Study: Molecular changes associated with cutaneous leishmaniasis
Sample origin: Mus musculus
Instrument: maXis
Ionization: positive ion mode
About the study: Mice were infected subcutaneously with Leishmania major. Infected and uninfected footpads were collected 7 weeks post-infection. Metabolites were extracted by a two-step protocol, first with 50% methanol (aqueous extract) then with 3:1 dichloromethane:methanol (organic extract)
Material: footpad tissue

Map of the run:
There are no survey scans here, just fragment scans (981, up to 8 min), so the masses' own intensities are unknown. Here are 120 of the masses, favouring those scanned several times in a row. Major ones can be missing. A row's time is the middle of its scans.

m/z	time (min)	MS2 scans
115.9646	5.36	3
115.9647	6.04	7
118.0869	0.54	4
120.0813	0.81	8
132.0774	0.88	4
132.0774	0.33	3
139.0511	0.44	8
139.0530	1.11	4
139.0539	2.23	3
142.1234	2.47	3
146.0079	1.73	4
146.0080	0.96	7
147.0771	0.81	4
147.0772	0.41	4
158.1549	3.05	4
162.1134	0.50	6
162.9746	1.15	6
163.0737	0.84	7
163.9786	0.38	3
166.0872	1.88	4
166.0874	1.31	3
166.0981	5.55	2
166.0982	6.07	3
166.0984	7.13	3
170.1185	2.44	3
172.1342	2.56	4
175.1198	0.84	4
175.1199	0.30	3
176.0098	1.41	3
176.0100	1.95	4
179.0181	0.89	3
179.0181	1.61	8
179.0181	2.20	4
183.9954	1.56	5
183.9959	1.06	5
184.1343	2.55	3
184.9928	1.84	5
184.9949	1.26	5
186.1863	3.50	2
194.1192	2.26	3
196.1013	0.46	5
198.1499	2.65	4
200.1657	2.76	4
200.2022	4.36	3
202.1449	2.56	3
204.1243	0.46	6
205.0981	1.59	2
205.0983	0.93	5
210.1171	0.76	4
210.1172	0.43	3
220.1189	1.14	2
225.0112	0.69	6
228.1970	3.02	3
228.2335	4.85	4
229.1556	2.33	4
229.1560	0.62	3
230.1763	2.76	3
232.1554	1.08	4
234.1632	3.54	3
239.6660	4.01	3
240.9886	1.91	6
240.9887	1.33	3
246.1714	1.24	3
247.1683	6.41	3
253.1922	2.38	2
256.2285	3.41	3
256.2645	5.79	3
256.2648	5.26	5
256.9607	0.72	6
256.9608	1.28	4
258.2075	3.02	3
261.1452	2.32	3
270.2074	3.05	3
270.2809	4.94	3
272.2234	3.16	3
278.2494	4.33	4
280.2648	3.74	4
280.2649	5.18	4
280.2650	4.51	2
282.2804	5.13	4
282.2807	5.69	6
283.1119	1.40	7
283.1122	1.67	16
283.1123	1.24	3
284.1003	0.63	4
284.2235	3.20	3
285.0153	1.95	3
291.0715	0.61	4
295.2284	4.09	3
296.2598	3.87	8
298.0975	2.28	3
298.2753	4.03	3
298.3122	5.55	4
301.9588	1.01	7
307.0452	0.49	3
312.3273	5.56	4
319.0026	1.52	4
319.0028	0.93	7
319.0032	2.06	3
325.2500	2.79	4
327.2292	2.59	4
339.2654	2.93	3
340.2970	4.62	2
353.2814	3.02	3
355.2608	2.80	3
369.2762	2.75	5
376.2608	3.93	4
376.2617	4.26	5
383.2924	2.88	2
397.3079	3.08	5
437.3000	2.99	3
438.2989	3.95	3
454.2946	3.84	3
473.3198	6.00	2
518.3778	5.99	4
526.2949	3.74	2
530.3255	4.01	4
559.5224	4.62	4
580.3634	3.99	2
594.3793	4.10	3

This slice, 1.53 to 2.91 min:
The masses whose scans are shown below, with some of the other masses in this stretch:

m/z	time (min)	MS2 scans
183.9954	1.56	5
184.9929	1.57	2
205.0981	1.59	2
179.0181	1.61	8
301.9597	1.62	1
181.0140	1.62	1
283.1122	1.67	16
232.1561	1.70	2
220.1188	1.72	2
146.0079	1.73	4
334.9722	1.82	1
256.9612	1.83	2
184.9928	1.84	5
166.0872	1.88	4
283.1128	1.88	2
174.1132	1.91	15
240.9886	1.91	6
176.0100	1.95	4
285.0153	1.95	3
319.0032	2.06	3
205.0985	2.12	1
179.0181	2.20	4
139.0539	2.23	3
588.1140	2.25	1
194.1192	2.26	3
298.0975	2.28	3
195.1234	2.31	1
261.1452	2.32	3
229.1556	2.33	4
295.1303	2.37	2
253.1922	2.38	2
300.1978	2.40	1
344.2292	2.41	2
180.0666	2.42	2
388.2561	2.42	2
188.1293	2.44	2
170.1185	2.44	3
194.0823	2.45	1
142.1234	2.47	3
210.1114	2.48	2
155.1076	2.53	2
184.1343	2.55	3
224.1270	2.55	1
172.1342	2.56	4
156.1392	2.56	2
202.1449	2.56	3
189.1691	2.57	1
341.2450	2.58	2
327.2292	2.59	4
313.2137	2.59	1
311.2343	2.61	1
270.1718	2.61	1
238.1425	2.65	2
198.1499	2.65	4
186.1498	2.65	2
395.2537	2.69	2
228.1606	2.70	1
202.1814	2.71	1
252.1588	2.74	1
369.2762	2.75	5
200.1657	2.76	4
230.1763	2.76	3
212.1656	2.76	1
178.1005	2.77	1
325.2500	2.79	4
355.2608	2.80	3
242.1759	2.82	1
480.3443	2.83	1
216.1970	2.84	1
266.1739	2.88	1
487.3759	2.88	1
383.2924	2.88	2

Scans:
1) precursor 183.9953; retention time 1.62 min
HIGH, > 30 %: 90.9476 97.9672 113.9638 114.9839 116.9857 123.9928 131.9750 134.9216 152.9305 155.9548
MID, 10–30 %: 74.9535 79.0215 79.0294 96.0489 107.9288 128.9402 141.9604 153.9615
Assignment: Likely inorganic or metal-containing ion. A better scan would help confirm this.

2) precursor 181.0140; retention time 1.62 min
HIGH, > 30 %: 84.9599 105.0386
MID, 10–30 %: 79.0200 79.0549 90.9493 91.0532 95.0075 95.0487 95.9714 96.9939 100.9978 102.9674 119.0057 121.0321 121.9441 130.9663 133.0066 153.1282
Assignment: Precursor loses C6H6 to 102.9674. Formula: undetermined. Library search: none.

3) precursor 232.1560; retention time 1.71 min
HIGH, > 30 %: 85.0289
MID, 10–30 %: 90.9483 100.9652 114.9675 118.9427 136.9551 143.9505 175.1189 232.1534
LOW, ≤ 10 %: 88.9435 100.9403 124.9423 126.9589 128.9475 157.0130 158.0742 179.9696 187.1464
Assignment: Ion formula probably C11H22NO4+. A better scan would help confirm this.
Annotated peaks:
m/z 232.1534 precursor
m/z 85.0289 C4H5O2+

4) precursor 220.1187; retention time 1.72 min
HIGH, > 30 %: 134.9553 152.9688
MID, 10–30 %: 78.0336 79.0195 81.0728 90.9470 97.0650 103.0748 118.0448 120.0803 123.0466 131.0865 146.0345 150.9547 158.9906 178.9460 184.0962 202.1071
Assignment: Ion formula probably C9H18NO5+. A better scan would help confirm this. Some main peaks are unassigned, so the spectrum may be mixed.

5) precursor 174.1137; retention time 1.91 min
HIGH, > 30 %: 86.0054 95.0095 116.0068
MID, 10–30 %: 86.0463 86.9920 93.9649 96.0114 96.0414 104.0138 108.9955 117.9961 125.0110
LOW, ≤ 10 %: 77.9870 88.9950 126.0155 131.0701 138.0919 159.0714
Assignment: Ion formula probably C8H16NO3+. A better scan would help confirm this. Some main peaks are unassigned, so the spectrum may be mixed.

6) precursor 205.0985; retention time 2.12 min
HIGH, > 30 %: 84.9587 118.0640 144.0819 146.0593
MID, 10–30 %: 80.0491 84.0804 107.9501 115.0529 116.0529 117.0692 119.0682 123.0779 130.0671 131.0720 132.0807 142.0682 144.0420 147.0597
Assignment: Ion C11H13N2O2+, likely [M+H]+ of C11H12N2O2; structure open. Some main peaks are unassigned, so the spectrum may be mixed.

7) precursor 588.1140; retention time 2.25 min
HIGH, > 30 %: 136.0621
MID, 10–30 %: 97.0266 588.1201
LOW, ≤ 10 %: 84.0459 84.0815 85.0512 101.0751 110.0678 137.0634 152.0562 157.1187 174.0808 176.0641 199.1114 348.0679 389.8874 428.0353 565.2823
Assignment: [M+H]+ of C17H27N5O14P2; a weak lead is CCOC1OC(COP(=O)(O)OP(=O)(O)OCC2OC(n3cnc4c(N)ncnc43)C(O)C2O)C(O)C1O or something close to it. Class: Purine nucleotides.
Annotated peaks:
m/z 84.0815 C5H10N+
m/z 84.0459 C4H6NO+

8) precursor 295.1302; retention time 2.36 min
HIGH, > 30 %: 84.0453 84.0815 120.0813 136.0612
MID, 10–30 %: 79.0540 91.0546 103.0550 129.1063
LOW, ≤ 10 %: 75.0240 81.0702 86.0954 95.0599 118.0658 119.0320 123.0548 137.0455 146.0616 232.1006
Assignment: Tentatively Glutamylphenylalanine, NC(CCC(=O)NC(Cc1ccccc1)C(=O)O)C(=O)O (C14H18N2O5, [M+H]+).
Annotated peaks:
m/z 146.0616 C9H8NO+
m/z 137.0455 C4H9O5+
m/z 136.0612 C4H10NO4+
m/z 123.0548 C6H7N2O+
m/z 120.0813 C8H10N+
m/z 118.0658 C8H8N+
m/z 103.0550 C8H7+
m/z 95.0599 C5H7N2+
m/z 91.0546 C7H7+
m/z 86.0954 C5H12N+
m/z 84.0815 C5H10N+
m/z 84.0453 C4H6NO+
m/z 81.0702 C6H9+
m/z 79.0540 C6H7+
Ranked candidates for C14H18N2O5 [M+H]+:
Glutamylphenylalanine, NC(CCC(=O)NC(Cc1ccccc1)C(=O)O)C(=O)O 61%
none of these 39%

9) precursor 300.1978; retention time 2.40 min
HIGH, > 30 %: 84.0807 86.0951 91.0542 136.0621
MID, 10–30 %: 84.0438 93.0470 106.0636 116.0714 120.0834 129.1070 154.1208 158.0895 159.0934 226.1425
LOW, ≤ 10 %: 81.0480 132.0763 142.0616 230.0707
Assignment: Low-mass fragments fit 116.0714 C5H10NO2+, 86.0951 C5H12N+, 84.0807 C5H10N+. Commonly read as 86.0951 (leucine or isoleucine immonium), 84.0807 (lysine or pipecolate immonium), though other structures fit. Formula: undetermined. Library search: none.

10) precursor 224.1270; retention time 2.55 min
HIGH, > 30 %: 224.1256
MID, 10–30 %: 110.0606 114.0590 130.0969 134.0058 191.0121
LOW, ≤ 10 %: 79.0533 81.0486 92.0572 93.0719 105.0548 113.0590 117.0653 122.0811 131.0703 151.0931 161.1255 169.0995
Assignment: Low-mass fragments fit 122.0811 C4H12NO3+. Formula: undetermined. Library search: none.

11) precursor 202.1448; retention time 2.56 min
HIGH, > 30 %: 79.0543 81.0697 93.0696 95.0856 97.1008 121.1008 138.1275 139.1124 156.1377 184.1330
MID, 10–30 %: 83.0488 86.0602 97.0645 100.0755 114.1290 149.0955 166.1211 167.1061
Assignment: Ion C10H20NO3+, likely [M+H]+ of C10H19NO3; structure open. A better scan would help confirm this.
Annotated peaks:
m/z 184.1330 C10H18NO2+ (H2O lost)
m/z 167.1061 C10H15O2+ (H2O + NH3 lost)
m/z 166.1211 C10H16NO+ (2 H2O lost)
m/z 156.1377 C9H18NO+ (CH2O2 lost)
m/z 149.0955 C10H13O+ (2 H2O + NH3 lost)
m/z 139.1124 C9H15O+ (CH5NO2 lost)
m/z 138.1275 C9H16N+ (CH2O2 + H2O lost)
m/z 121.1008 C9H13+
m/z 114.1290 C7H16N+ (C3H4O3 lost)
m/z 100.0755 C5H10NO+
m/z 97.1008 C7H13+
m/z 97.0645 C6H9O+
m/z 95.0856 C7H11+
m/z 93.0696 C7H9+
m/z 86.0602 C4H8NO+
m/z 83.0488 C5H7O+
m/z 81.0697 C6H9+
m/z 79.0543 C6H7+
Ranked candidates for C10H19NO3 [M+H]+:
10-amino-10-oxodecanoic acid, NC(=O)CCCCCCCCC(=O)O 36%
none of these 64%

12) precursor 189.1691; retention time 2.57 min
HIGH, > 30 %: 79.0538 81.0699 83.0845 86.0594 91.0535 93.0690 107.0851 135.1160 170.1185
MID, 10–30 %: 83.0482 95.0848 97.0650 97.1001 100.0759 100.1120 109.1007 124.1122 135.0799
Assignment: Low-mass fragments fit 100.1120 C6H14N+, 86.0594 C4H8NO+. Formula candidates: C8H21N4O+ 0.29. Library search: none.

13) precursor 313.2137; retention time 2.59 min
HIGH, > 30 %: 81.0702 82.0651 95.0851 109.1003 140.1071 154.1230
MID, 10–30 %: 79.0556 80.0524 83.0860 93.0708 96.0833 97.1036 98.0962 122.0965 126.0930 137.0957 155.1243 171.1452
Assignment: Ion formula probably C16H29N2O4+. A better scan would help confirm this.
Annotated peaks:
m/z 154.1230 C9H16NO+
m/z 140.1071 C8H14NO+
m/z 137.0957 C9H13O+
m/z 126.0930 C7H12NO+
m/z 122.0965 C8H12N+
m/z 109.1003 C8H13+
m/z 98.0962 C6H12N+
m/z 95.0851 C7H11+
m/z 93.0708 C7H9+
m/z 83.0860 C6H11+
m/z 82.0651 C5H8N+
m/z 81.0702 C6H9+
m/z 79.0556 C6H7+

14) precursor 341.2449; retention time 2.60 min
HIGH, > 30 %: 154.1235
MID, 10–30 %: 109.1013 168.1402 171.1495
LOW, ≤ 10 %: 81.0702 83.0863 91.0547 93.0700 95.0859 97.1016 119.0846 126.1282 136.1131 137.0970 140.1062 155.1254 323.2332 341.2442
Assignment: Ion C18H33N2O4+, likely [M+H]+ of C18H32N2O4; structure open.
Annotated peaks:
m/z 341.2442 precursor
m/z 323.2332 C18H31N2O3+ (H2O lost)
m/z 171.1495 C9H19N2O+
m/z 168.1402 C10H18NO+
m/z 154.1235 C9H16NO+
m/z 140.1062 C8H14NO+
m/z 137.0970 C9H13O+
m/z 136.1131 C9H14N+
m/z 119.0846 C9H11+
m/z 109.1013 C8H13+
m/z 97.1016 C7H13+
m/z 95.0859 C7H11+
m/z 93.0700 C7H9+
m/z 91.0547 C7H7+
m/z 83.0863 C6H11+
m/z 81.0702 C6H9+

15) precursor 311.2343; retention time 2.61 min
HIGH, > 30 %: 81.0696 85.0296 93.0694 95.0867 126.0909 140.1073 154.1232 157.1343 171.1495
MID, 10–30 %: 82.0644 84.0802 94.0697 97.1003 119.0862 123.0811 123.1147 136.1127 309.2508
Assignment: Low-mass fragments fit 97.1003 C7H13+, 95.0867 C7H11+, 85.0296 C4H5O2+, 84.0802 C5H10N+. Commonly read as 84.0802 (lysine or pipecolate immonium), though other structures fit. Formula candidates: C17H31N2O3+ 0.33. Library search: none.

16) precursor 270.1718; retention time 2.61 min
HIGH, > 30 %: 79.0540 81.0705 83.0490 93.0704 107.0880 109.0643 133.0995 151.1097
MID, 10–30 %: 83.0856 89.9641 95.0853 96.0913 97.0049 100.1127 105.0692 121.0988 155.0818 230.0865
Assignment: Ion formula probably C14H24NO4+.
Annotated peaks:
m/z 133.0995 C10H13+
m/z 109.0643 C7H9O+
m/z 105.0692 C8H9+
m/z 100.1127 C6H14N+
m/z 95.0853 C7H11+
m/z 93.0704 C7H9+
m/z 83.0856 C6H11+
m/z 83.0490 C5H7O+
m/z 81.0705 C6H9+
m/z 79.0540 C6H7+

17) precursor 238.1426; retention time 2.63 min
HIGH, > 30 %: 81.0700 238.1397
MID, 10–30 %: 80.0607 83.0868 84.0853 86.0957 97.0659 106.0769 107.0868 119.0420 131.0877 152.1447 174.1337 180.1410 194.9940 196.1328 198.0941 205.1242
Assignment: Ion C11H21NNaO3+, likely [M+Na]+ of C11H21NO3; structure open. This ion alone may not settle the call.
Annotated peaks:
m/z 238.1397 precursor
m/z 152.1447 C10H18N+ (CH3NaO3 lost)
m/z 131.0877 C10H11+
m/z 107.0868 C8H11+
m/z 97.0659 C6H9O+
m/z 86.0957 C5H12N+
m/z 83.0868 C6H11+
m/z 81.0700 C6H9+

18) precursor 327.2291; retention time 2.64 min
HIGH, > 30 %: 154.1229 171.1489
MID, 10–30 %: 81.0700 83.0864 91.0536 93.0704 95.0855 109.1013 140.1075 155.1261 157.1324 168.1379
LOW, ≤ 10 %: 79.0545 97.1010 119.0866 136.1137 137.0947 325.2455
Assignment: Ion formula probably C17H31N2O4+.
Annotated peaks:
m/z 171.1489 C9H19N2O+
m/z 168.1379 C10H18NO+
m/z 157.1324 C8H17N2O+
m/z 154.1229 C9H16NO+
m/z 140.1075 C8H14NO+
m/z 137.0947 C9H13O+
m/z 136.1137 C9H14N+
m/z 119.0866 C9H11+
m/z 109.1013 C8H13+
m/z 97.1010 C7H13+
m/z 95.0855 C7H11+
m/z 93.0704 C7H9+
m/z 91.0536 C7H7+
m/z 83.0864 C6H11+
m/z 81.0700 C6H9+
m/z 79.0545 C6H7+

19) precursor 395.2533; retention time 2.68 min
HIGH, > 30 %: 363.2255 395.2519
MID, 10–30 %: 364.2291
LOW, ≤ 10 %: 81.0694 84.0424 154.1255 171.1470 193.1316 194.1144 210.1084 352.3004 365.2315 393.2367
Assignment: Ion formula probably C19H36N2NaO5+. A better scan would help confirm this.
Annotated peaks:
m/z 395.2519 precursor
m/z 363.2255 C18H32N2NaO4+ (CH4O lost)

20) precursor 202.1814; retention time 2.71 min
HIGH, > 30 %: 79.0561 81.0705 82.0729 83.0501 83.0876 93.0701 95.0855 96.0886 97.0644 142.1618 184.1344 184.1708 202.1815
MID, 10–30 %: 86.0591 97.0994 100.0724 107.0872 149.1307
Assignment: Ion formula probably C11H24NO2+.
Annotated peaks:
m/z 202.1815 precursor
m/z 184.1708 C11H22NO+ (H2O lost)
m/z 107.0872 C8H11+
m/z 97.0994 C7H13+
m/z 97.0644 C6H9O+
m/z 95.0855 C7H11+
m/z 93.0701 C7H9+
m/z 86.0591 C4H8NO+
m/z 83.0501 C5H7O+
m/z 81.0705 C6H9+
m/z 79.0561 C6H7+
Ranked candidates for C11H23NO2 [M+H]+:
3-hydroxyundecanamide, CCCCCCCCC(O)CC(N)=O 20%
4-hydroxyundecanamide, CCCCCCCC(O)CCC(N)=O 5%
5-hydroxyundecanamide, CCCCCCC(O)CCCC(N)=O 5%
none of these 70%

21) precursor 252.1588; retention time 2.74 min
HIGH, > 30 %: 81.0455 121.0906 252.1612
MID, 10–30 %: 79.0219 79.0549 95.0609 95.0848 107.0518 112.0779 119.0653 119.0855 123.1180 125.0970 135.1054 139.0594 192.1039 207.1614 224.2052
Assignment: Precursor loses C5H7NO3 to 123.1180. Low-mass fragments fit 123.1180 C9H15+, 79.0549 C6H7+. Formula: undetermined. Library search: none.

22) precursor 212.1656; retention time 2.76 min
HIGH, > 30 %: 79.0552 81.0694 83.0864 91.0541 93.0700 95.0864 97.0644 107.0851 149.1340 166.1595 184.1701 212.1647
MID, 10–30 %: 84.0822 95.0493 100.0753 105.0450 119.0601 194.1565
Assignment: Ion formula C12H22NO2+; adduct and structure open. A better scan would help confirm this.
Annotated peaks:
m/z 212.1647 precursor
m/z 194.1565 C12H20NO+ (H2O lost)
m/z 184.1701 C11H22NO+ (CO lost)
m/z 166.1595 C11H20N+ (CH2O2 lost)
m/z 149.1340 C11H17+ (CH5NO2 lost)
m/z 107.0851 C8H11+
m/z 100.0753 C5H10NO+
m/z 97.0644 C6H9O+
m/z 95.0864 C7H11+
m/z 95.0493 C6H7O+
m/z 93.0700 C7H9+
m/z 91.0541 C7H7+
m/z 84.0822 C5H10N+
m/z 83.0864 C6H11+
m/z 81.0694 C6H9+
m/z 79.0552 C6H7+

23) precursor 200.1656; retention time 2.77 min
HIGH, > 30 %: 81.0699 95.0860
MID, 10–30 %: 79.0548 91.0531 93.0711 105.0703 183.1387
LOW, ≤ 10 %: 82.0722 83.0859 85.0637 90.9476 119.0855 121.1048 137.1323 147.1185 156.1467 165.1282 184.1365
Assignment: Ion formula probably C11H22NO2+.
Annotated peaks:
m/z 183.1387 C11H19O2+ (NH3 lost)
m/z 165.1282 C11H17O+ (H2O + NH3 lost)
m/z 147.1185 C11H15+ (2 H2O + NH3 lost)
m/z 137.1323 C10H17+ (CH5NO2 lost)
m/z 119.0855 C9H11+
m/z 105.0703 C8H9+
m/z 95.0860 C7H11+
m/z 93.0711 C7H9+
m/z 91.0531 C7H7+
m/z 85.0637 C5H9O+
m/z 83.0859 C6H11+
m/z 81.0699 C6H9+
m/z 79.0548 C6H7+

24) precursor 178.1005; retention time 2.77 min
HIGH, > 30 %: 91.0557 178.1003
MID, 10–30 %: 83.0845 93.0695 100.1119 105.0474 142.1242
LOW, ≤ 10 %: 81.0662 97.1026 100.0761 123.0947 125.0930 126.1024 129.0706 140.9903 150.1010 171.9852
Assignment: Precursor loses HCl to 142.1242. Low-mass fragments fit 100.1119 C6H14N+, 97.1026 C7H13+, 83.0845 C6H11+. Formula: undetermined. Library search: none.

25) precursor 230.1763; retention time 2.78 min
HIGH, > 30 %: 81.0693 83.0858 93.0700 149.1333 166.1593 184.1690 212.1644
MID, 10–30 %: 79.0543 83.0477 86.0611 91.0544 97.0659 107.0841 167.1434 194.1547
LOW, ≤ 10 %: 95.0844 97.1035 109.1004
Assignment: Ion C12H24NO3+, likely [M+H]+ of C12H23NO3; structure open. A better scan would help confirm this.
Annotated peaks:
m/z 212.1644 C12H22NO2+ (H2O lost)
m/z 194.1547 C12H20NO+ (2 H2O lost)
m/z 184.1690 C11H22NO+ (CH2O2 lost)
m/z 167.1434 C11H19O+ (CH5NO2 lost)
m/z 166.1593 C11H20N+ (CH2O2 + H2O lost)
m/z 149.1333 C11H17+
m/z 109.1004 C8H13+
m/z 107.0841 C8H11+
m/z 97.0659 C6H9O+
m/z 95.0844 C7H11+
m/z 93.0700 C7H9+
m/z 91.0544 C7H7+
m/z 86.0611 C4H8NO+
m/z 83.0858 C6H11+
m/z 83.0477 C5H7O+
m/z 81.0693 C6H9+
m/z 79.0543 C6H7+
Ranked candidates for C12H23NO3 [M+H]+:
12-amino-12-oxododecanoic acid, NC(=O)CCCCCCCCCCC(=O)O (in silico) 19%
none of these 81%

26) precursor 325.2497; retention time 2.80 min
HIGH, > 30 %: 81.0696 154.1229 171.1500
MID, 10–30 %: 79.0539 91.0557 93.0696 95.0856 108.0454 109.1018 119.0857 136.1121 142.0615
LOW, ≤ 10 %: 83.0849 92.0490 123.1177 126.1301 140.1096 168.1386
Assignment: Ion formula probably C18H33N2O3+.
Annotated peaks:
m/z 171.1500 C9H19N2O+
m/z 168.1386 C10H18NO+
m/z 154.1229 C9H16NO+
m/z 136.1121 C9H14N+
m/z 123.1177 C9H15+
m/z 119.0857 C9H11+
m/z 109.1018 C8H13+
m/z 108.0454 C6H6NO+
m/z 95.0856 C7H11+
m/z 93.0696 C7H9+
m/z 92.0490 C6H6N+
m/z 91.0557 C7H7+
m/z 83.0849 C6H11+
m/z 81.0696 C6H9+
m/z 79.0539 C6H7+

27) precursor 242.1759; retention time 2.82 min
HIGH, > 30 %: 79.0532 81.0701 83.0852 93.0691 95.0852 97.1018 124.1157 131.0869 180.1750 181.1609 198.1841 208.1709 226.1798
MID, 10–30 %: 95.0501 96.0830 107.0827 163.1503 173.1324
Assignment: Ion formula C13H24NO3+; adduct and structure open.
Annotated peaks:
m/z 198.1841 C12H24NO+ (CO2 lost)
m/z 181.1609 C12H21O+ (CH3NO2 lost)
m/z 180.1750 C12H22N+ (CH2O3 lost)
m/z 163.1503 C12H19+ (CH5NO3 lost)
m/z 131.0869 C10H11+
m/z 97.1018 C7H13+
m/z 95.0852 C7H11+
m/z 95.0501 C6H7O+
m/z 93.0691 C7H9+
m/z 83.0852 C6H11+
m/z 81.0701 C6H9+
m/z 79.0532 C6H7+
Ranked candidates for C13H25NO4 [M+H-H2O]+:
13-(hydroxyamino)-13-oxotridecanoic acid, O=C(O)CCCCCCCCCCCC(=O)NO 17%
none of these 83%

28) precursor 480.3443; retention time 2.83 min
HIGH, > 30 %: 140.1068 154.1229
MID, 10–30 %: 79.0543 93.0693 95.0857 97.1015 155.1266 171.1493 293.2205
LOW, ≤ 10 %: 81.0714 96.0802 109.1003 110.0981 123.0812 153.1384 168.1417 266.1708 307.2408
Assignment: Low-mass fragments fit 110.0981 C7H12N+, 97.1015 C7H13+, 81.0714 C6H9+. Formula candidates: C26H46N3O5+ 0.13. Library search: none.

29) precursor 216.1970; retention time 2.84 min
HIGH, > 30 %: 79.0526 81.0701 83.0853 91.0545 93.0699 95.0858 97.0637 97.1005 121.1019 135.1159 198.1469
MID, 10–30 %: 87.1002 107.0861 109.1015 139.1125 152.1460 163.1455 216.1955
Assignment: Ion formula probably C12H26NO2+.
Annotated peaks:
m/z 216.1955 precursor
m/z 139.1125 C9H15O+
m/z 135.1159 C10H15+
m/z 121.1019 C9H13+
m/z 109.1015 C8H13+
m/z 107.0861 C8H11+
m/z 97.1005 C7H13+
m/z 97.0637 C6H9O+
m/z 95.0858 C7H11+
m/z 93.0699 C7H9+
m/z 91.0545 C7H7+
m/z 83.0853 C6H11+
m/z 81.0701 C6H9+
m/z 79.0526 C6H7+

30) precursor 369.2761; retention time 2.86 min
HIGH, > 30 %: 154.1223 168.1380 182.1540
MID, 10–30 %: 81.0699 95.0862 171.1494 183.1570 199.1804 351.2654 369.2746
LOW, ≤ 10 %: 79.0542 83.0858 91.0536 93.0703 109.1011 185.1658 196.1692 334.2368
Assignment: Ion formula probably C20H37N2O4+. A better scan would help confirm this.
Annotated peaks:
m/z 369.2746 precursor
m/z 351.2654 C20H35N2O3+ (H2O lost)
m/z 334.2368 C20H32NO3+ (H2O + NH3 lost)
m/z 199.1804 C11H23N2O+
m/z 196.1692 C12H22NO+
m/z 185.1658 C10H21N2O+
m/z 182.1540 C11H20NO+
m/z 171.1494 C9H19N2O+
m/z 168.1380 C10H18NO+
m/z 154.1223 C9H16NO+
m/z 109.1011 C8H13+
m/z 95.0862 C7H11+
m/z 93.0703 C7H9+
m/z 91.0536 C7H7+
m/z 83.0858 C6H11+
m/z 81.0699 C6H9+
m/z 79.0542 C6H7+
Ranked candidates for C20H36N2O4 [M+H]+:
NCC1(CC(=O)OCCOC(=O)CC2(CN)CCCCC2)CCCCC1 24%
none of these 76%

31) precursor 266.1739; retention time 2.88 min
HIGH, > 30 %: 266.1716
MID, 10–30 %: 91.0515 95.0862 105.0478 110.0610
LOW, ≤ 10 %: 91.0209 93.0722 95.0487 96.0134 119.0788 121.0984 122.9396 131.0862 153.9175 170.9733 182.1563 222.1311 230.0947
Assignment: Ion formula C13H25NNaO3+; adduct and structure open. This ion alone may not settle the call.

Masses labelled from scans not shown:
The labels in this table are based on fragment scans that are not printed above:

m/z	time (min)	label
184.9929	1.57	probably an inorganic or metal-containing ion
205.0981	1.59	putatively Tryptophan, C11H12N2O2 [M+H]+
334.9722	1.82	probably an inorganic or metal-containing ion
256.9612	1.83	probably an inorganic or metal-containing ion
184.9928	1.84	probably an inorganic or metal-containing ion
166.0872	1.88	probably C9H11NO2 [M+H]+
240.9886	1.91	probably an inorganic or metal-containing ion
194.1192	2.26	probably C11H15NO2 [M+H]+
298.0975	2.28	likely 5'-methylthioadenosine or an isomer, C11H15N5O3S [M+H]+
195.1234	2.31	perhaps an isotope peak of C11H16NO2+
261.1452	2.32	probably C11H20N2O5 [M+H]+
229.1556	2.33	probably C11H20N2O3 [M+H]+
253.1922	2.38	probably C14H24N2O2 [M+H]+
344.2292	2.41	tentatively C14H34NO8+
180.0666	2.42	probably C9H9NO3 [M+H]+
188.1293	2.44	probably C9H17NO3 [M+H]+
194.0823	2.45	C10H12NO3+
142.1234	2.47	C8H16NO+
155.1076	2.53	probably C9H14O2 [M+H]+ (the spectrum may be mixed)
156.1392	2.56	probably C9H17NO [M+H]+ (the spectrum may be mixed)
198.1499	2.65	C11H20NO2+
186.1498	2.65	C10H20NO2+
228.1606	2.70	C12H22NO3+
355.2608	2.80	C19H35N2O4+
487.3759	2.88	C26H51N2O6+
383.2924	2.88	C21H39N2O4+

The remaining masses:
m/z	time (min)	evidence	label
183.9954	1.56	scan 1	probably an inorganic or metal-containing ion
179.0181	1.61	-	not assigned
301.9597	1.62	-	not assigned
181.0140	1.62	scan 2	not assigned
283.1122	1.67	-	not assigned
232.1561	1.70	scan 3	tentatively C11H22NO4+
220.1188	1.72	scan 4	tentatively C9H18NO5+ (the spectrum may be mixed)
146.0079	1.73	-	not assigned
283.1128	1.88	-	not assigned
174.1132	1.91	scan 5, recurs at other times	tentatively C8H16NO3+ (the spectrum may be mixed) (perhaps background, or a peak's tail)
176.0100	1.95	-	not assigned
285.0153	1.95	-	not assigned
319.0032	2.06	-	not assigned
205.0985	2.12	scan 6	probably C11H12N2O2 [M+H]+ (the spectrum may be mixed)
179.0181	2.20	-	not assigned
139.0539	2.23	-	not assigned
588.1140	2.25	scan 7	tentatively CCOC1OC(COP(=O)(O)OP(=O)(O)OCC2OC(n3cnc4c(N)ncnc43)C(O)C2O)C(O)C1O or an isomer, C17H27N5O14P2 [M+H]+
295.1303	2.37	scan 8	tentatively Glutamylphenylalanine, C14H18N2O5 [M+H]+
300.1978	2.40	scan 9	not assigned
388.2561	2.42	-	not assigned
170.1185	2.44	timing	probably [M+H-H2O]+ of the molecule that gives 188.1293 (C9H17NO3)
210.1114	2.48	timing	probably [M+Na]+ of the molecule that gives 188.1293 (C9H17NO3)
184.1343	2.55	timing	probably [M+H-H2O]+ of the molecule that gives 202.1449 (C10H19NO3)
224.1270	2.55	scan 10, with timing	probably [M+Na]+ of the molecule that gives 202.1449 (C10H19NO3)
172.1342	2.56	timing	probably [M+NH4]+ of the molecule that gives 155.1076 (C9H14O2)
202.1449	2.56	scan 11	probably C10H19NO3 [M+H]+
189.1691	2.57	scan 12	not assigned
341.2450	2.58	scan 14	probably C18H32N2O4 [M+H]+
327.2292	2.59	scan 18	tentatively C17H31N2O4+
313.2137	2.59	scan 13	tentatively C16H29N2O4+
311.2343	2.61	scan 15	not assigned
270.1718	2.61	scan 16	tentatively C14H24NO4+
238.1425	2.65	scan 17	probably C11H21NO3 [M+Na]+
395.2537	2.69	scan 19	tentatively C19H36N2NaO5+
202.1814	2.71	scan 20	tentatively C11H24NO2+
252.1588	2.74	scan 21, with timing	probably [M+Na]+ of the molecule that gives 230.1763 (C12H23NO3)
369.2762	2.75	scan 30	tentatively C20H37N2O4+
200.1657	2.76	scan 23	tentatively C11H22NO2+
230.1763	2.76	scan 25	probably C12H23NO3 [M+H]+
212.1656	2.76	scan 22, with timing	probably [M+H-H2O]+ of the molecule that gives 230.1763 (C12H23NO3)
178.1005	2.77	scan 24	not assigned
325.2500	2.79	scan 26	tentatively C18H33N2O3+
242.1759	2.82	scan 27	C13H24NO3+
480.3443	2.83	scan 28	not assigned
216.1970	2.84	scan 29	tentatively C12H26NO2+
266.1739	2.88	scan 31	probably C13H25NNaO3+

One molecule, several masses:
- At 2.44 min, 3 masses probably come from one molecule, C9H17NO3: 188.1293 [M+H]+, 210.1114 [M+Na]+ and 170.1185 [M+H-H2O]+.
- At 2.53 min, 2 masses probably come from one molecule, C9H14O2: 155.1076 [M+H]+ and 172.1342 [M+NH4]+.
- At 2.56 min, 3 masses probably come from one molecule, C10H19NO3: 202.1449 [M+H]+, 224.1270 [M+Na]+ and 184.1343 [M+H-H2O]+.
- At 2.76 min, 3 masses probably come from one molecule, C12H23NO3: 230.1763 [M+H]+, 252.1588 [M+Na]+ and 212.1656 [M+H-H2O]+.